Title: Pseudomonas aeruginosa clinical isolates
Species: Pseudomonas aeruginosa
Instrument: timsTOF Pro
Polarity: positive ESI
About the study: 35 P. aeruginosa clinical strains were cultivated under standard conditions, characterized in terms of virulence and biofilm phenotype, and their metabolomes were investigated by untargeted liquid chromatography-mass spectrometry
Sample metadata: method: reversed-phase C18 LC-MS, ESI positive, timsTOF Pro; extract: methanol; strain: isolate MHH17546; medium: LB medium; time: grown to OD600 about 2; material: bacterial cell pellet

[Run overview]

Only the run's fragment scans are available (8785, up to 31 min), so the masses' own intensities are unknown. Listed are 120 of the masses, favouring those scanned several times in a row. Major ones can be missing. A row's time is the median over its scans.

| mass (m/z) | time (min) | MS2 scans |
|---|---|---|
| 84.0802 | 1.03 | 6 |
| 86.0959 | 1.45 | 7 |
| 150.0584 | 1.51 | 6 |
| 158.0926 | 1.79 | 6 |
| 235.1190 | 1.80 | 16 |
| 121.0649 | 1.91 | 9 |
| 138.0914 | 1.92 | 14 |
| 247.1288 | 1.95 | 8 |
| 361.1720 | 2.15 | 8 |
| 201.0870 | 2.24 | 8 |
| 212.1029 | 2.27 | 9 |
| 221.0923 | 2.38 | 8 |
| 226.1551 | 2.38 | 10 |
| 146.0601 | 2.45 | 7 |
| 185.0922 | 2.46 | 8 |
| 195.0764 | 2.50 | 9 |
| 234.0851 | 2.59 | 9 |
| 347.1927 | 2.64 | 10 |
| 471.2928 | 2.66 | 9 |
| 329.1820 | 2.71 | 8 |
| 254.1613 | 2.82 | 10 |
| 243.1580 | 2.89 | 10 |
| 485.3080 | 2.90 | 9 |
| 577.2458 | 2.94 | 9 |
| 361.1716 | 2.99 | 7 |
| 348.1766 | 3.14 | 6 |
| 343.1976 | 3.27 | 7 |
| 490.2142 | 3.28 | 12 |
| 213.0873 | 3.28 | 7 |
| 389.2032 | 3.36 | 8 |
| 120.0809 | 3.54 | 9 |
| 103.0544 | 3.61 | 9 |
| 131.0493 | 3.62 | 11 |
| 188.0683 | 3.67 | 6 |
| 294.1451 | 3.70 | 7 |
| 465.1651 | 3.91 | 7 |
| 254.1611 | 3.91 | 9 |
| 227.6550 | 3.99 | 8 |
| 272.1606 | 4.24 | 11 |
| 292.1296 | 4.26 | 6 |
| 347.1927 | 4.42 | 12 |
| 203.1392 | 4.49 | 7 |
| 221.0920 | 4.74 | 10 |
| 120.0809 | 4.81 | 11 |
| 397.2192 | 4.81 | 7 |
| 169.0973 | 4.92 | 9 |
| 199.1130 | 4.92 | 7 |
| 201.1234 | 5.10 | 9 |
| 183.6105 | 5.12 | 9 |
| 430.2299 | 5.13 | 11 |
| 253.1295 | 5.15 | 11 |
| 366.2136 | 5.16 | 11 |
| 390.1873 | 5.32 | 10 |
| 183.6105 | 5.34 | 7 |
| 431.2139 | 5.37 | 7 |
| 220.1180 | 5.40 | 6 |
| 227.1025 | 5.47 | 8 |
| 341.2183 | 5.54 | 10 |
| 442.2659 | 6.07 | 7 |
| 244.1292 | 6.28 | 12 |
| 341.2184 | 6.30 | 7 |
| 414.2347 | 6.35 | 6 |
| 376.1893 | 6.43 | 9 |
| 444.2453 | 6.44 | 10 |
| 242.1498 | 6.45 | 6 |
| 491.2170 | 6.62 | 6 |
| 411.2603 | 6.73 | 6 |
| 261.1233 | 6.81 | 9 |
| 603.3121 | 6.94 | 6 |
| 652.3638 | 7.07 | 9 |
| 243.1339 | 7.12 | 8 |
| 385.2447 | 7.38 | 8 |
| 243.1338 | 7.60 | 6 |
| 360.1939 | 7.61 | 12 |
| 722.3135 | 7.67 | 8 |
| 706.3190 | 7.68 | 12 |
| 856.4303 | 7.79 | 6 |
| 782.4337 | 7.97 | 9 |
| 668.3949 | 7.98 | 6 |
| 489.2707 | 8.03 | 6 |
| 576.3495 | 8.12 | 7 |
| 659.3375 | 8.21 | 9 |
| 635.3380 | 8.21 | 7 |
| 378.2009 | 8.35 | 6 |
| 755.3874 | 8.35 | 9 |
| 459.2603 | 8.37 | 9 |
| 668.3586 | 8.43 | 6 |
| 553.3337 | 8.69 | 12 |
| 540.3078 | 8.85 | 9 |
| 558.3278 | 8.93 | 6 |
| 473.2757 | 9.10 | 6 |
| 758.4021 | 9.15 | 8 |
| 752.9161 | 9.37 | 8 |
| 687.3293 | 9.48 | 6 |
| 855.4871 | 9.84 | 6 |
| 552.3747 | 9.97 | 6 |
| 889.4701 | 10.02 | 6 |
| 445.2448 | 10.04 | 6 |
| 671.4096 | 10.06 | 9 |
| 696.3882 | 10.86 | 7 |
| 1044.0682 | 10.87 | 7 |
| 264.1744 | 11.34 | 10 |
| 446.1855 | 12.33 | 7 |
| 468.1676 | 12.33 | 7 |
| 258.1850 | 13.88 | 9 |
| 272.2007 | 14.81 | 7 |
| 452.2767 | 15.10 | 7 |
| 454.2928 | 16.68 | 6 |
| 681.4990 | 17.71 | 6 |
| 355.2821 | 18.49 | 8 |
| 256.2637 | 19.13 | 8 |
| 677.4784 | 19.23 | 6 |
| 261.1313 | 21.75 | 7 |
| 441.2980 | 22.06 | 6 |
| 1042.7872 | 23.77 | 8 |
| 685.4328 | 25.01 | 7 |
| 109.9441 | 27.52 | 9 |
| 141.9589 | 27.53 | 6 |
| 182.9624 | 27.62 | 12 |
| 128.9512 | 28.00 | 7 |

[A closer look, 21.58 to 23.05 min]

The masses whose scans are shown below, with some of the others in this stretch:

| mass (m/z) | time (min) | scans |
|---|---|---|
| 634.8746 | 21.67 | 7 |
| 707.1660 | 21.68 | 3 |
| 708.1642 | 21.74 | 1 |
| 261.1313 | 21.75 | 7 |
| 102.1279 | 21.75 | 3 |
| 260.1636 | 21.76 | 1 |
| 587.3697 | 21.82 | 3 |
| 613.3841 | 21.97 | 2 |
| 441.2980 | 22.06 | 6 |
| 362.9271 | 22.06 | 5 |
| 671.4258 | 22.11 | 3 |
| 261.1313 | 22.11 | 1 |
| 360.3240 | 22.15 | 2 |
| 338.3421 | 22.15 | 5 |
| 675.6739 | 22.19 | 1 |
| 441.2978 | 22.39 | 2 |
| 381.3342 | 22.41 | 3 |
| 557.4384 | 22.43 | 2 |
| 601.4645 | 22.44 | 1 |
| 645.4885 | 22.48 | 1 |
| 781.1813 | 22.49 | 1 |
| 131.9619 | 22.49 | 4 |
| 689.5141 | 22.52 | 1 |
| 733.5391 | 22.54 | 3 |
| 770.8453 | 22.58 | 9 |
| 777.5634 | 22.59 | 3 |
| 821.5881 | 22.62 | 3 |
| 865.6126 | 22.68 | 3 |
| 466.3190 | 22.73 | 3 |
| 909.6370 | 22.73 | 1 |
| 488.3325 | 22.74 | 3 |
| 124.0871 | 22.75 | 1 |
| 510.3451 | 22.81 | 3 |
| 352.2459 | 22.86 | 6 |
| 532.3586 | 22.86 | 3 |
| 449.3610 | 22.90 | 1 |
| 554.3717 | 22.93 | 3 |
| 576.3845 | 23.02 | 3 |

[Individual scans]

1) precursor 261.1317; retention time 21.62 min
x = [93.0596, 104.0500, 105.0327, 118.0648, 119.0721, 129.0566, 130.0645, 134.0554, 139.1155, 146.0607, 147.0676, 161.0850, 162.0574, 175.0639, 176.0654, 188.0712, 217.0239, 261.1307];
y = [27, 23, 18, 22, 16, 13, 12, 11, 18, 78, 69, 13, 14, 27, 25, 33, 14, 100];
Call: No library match. No confident formula. Small ions: 118.0648 C8H8N+, 104.0500 C7H6N+.

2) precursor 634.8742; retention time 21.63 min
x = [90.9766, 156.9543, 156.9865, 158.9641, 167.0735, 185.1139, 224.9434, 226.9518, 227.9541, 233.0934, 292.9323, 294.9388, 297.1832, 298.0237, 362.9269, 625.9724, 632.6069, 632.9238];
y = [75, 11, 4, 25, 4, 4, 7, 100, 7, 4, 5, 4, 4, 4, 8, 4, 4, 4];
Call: Reads as salt cluster ion. Confidence 0.80.

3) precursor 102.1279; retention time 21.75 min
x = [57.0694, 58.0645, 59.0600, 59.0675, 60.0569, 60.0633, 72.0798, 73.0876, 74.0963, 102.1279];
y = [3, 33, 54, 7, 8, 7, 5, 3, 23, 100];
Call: Composition C6H16N+; not identified further.

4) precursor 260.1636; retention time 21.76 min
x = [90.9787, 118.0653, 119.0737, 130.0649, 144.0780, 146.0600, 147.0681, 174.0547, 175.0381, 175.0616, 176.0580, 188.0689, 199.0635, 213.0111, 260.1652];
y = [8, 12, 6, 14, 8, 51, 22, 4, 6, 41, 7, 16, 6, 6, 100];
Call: Likely formula C16H21NO2 ([M+H]+, ion C16H22NO2+). A better scan would help confirm this. Confidence 0.87.
Chance of each structure for C16H21NO2 [M+H]+: 2-heptyl-3-hydroxy-4(1H)-Quinolone, CCCCCCCc1nc2ccccc2c(O)c1O: 31% | other: 69%
Peak assignments: m/z 118.0653 C8H8N+ loss of C8H14O2 | m/z 119.0737 C8H9N+• | m/z 130.0649 C9H8N+ loss of C7H14O2 | m/z 146.0600 C9H8NO+ loss of C7H14O | m/z 147.0681 C9H9NO+• | m/z 174.0547 C10H8NO2+ loss of C6H14 | m/z 260.1652 C16H22NO2+ precursor

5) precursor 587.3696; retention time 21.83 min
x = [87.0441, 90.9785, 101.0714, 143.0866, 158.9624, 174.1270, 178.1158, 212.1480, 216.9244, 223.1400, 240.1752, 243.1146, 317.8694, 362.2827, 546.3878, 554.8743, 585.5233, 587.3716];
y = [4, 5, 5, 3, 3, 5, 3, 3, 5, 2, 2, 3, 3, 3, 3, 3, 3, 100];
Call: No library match. No confident formula. Small ions: 174.1270 C12H16N+, 101.0714 C4H9N2O+, 87.0441 C4H7O2+.

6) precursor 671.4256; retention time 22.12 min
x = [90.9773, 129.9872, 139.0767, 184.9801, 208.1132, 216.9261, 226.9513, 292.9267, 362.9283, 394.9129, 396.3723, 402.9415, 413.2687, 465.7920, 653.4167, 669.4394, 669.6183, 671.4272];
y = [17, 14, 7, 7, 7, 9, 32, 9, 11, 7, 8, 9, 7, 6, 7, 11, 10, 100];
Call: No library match. No confident formula. Precursor loses H2O to 653.4167.

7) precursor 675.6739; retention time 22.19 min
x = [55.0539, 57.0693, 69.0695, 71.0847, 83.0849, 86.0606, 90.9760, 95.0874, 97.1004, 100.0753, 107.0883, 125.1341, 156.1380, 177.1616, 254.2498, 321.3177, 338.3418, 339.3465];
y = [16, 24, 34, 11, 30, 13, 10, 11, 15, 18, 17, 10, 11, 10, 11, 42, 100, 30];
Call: Likely the lipid FA 22:1 amide (C22H43NO, [2M+H]+). This ion alone may not settle the call. Confidence 0.85.
Peak assignments: m/z 55.0539 C4H7+ | m/z 57.0693 C4H9+ | m/z 69.0695 C5H9+ | m/z 71.0847 C5H11+ | m/z 83.0849 C6H11+ | m/z 86.0606 C4H8NO+ | m/z 97.1004 C7H13+ | m/z 100.0753 C5H10NO+ | m/z 156.1380 C9H18NO+ | m/z 338.3418 C22H44NO+

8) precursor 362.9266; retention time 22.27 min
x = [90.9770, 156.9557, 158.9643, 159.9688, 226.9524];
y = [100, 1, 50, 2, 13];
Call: Reads as salt cluster ion. Confidence 0.94.

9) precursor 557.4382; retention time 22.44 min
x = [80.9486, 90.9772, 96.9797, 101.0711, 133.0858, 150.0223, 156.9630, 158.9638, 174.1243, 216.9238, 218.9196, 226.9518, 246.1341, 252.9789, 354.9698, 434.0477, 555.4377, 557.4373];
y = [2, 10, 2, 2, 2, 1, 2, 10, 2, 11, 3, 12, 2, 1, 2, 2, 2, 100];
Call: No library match. No confident formula. Small ions: 133.0858 C6H13O3+, 101.0711 C4H9N2O+. Commonly read as 133.0858 (polyethylene glycol unit), though other structures fit.

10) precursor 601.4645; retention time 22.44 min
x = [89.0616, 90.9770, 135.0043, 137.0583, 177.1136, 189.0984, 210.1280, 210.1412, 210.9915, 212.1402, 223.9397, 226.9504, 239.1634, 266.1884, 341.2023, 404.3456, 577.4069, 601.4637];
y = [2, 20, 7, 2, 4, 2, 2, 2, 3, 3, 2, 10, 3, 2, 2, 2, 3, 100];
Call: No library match. No confident formula.

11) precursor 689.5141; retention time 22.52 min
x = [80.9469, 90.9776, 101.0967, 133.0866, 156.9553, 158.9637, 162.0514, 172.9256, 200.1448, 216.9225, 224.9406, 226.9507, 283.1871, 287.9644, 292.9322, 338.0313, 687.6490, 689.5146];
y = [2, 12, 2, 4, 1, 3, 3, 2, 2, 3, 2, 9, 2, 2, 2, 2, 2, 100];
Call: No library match. No confident formula. Small ions: 133.0866 C6H13O3+, 101.0967 C6H13O+. Commonly read as 133.0866 (polyethylene glycol unit), though other structures fit.

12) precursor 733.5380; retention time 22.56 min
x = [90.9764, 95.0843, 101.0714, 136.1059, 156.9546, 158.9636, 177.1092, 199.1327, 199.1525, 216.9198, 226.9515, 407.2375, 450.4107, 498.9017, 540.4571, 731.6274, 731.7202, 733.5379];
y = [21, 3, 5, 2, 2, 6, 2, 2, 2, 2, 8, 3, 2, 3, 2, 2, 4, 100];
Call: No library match. No confident formula. Small ions: 101.0714 C4H9N2O+.

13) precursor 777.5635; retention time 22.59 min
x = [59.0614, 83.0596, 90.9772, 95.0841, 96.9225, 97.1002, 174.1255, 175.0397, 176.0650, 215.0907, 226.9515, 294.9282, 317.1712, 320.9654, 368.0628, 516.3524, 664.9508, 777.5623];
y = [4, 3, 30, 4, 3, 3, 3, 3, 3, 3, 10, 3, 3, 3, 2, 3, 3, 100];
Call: Tentative composition C42H82O10P+.

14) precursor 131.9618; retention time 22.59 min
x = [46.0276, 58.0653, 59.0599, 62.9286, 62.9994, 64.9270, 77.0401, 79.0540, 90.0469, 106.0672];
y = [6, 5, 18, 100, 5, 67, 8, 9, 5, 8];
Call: Reads as inorganic or metal-containing ion. Confidence 0.80.

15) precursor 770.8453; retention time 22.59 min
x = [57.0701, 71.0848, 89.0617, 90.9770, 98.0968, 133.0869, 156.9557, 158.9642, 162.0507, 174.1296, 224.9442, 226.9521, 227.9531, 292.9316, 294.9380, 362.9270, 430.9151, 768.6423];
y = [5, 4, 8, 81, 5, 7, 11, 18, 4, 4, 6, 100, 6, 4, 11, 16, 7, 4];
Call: Reads as salt cluster ion. Confidence 0.74.

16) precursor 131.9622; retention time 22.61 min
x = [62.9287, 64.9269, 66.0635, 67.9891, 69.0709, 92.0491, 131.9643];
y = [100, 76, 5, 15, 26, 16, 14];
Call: Reads as inorganic or metal-containing ion. Confidence 0.80.

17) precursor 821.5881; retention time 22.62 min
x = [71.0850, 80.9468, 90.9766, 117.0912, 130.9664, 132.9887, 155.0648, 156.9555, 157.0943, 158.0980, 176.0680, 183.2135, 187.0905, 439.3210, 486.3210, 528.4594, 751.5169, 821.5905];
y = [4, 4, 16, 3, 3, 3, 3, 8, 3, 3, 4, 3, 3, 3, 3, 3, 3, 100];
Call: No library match. No confident formula. Small ions: 117.0912 C6H13O2+, 71.0850 C5H11+.

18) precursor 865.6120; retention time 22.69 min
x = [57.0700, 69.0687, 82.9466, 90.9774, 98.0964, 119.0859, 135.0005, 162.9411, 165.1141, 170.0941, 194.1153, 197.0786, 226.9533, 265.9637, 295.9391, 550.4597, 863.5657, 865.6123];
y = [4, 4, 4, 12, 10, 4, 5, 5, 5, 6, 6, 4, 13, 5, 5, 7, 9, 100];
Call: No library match. No confident formula. Small ions: 119.0859 C9H11+, 98.0964 C6H12N+, 57.0700 C4H9+.

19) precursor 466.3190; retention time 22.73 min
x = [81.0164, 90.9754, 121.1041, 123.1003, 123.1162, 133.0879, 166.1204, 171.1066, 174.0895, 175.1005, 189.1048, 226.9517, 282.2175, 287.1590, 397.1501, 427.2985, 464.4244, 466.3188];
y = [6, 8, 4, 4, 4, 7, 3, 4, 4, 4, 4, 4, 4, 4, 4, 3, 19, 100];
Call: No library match. No confident formula. Small ions: 123.1162 C9H15+.

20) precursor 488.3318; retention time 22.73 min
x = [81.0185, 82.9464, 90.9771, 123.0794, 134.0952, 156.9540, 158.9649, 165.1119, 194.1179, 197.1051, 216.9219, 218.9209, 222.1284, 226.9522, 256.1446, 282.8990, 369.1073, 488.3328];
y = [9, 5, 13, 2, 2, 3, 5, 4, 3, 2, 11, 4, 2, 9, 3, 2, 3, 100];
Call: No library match. No confident formula.

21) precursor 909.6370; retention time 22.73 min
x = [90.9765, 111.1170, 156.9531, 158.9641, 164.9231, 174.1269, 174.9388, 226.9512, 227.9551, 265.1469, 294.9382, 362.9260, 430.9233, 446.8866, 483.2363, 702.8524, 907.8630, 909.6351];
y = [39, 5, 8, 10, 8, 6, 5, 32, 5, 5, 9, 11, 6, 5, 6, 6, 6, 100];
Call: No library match. No confident formula. Small ions: 111.1170 C8H15+.

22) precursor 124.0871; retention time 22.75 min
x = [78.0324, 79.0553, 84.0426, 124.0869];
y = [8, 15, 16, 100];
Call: Tentative composition C6H10N3+. A better scan would help confirm this.

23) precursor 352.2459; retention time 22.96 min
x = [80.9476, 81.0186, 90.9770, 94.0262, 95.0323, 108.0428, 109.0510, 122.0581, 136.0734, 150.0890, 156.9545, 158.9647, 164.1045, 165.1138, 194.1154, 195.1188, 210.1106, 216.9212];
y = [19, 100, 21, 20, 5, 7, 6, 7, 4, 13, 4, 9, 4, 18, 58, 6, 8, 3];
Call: Likely formula C18H35NO4 ([M+Na]+, ion C18H35NNaO4+). Confidence 0.74.
Chance of each structure for C18H35NO4 [M+Na]+: CCCCCCCCC1OOC(CCCCCCCC(N)=O)O1 (in silico): 19% | other: 81%
Peak assignments: m/z 94.0262 C3H5NNaO+ | m/z 108.0428 C4H7NNaO+ | m/z 122.0581 C5H9NNaO+ | m/z 136.0734 C6H11NNaO+ | m/z 150.0890 C7H13NNaO+ | m/z 194.1154 C9H17NNaO2+ loss of C9H18O2 | m/z 210.1106 C9H17NNaO3+ loss of C9H18O

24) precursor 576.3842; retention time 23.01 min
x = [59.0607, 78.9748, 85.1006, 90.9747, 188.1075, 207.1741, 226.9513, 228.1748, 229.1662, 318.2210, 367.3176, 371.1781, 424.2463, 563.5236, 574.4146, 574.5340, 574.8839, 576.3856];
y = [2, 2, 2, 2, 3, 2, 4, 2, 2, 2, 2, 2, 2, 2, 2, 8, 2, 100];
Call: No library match. No confident formula. Small ions: 85.1006 C6H13+, 59.0607 C2H7N2+.

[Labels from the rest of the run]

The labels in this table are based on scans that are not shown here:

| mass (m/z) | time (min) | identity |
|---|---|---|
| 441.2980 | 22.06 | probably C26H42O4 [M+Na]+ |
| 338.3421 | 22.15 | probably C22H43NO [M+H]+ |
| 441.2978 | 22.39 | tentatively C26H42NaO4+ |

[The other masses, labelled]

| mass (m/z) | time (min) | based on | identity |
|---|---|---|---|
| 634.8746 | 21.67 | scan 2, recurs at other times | probably a salt cluster ion (perhaps background, or a peak's tail) |
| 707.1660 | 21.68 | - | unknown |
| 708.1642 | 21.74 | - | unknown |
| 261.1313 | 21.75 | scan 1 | unknown |
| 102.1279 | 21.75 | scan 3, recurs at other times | probably C6H16N+ (perhaps background, or a peak's tail) |
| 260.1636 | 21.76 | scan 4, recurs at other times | probably C16H21NO2 [M+H]+ (perhaps background, or a peak's tail) |
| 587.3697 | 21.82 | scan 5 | unknown |
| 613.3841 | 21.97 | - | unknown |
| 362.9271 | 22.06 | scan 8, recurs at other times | probably a salt cluster ion (perhaps background, or a peak's tail) |
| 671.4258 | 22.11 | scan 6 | unknown |
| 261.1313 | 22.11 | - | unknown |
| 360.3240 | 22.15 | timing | probably [M+Na]+ of the molecule that gives 338.3421 (C22H43NO) |
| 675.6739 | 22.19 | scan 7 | likely FA 22:1 amide, C22H43NO [2M+H]+, usually a lab contaminant |
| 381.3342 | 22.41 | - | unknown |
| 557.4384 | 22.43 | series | likely an ethoxylated polymer, one of a series with steps of C2H4O |
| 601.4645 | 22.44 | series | likely an ethoxylated polymer, one of a series with steps of C2H4O |
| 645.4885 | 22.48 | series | likely an ethoxylated polymer, one of a series with steps of C2H4O |
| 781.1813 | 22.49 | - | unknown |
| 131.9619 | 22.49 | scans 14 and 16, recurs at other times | probably an inorganic or metal-containing ion (perhaps background, or a peak's tail) |
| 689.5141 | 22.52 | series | likely an ethoxylated polymer, one of a series with steps of C2H4O |
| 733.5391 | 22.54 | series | likely an ethoxylated polymer, one of a series with steps of C2H4O |
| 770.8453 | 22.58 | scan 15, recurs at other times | probably a salt cluster ion (perhaps background, or a peak's tail) |
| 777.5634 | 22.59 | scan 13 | tentatively C42H82O10P+, in a PEG-type series, so probably a contaminant |
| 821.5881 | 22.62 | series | likely an ethoxylated polymer, one of a series with steps of C2H4O |
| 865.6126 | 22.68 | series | likely an ethoxylated polymer, one of a series with steps of C2H4O |
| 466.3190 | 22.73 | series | likely an ethoxylated polymer, one of a series with steps of C2H4O |
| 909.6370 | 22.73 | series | likely an ethoxylated polymer, one of a series with steps of C2H4O |
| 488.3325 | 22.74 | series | likely an ethoxylated polymer, one of a series with steps of C2H4O |
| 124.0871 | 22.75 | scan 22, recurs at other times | tentatively C6H10N3+ (perhaps background, or a peak's tail) |
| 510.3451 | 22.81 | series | likely an ethoxylated polymer, one of a series with steps of C2H4O |
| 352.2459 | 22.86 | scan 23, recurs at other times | probably C18H35NO4 [M+Na]+ (perhaps background, or a peak's tail) |
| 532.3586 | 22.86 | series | likely an ethoxylated polymer, one of a series with steps of C2H4O |
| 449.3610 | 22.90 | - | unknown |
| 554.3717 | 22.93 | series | likely an ethoxylated polymer, one of a series with steps of C2H4O |
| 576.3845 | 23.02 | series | likely an ethoxylated polymer, one of a series with steps of C2H4O |

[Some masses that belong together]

- At 22.15 min, 2 masses probably come from one molecule, C22H43NO: 338.3421 [M+H]+ and 360.3240 [M+Na]+.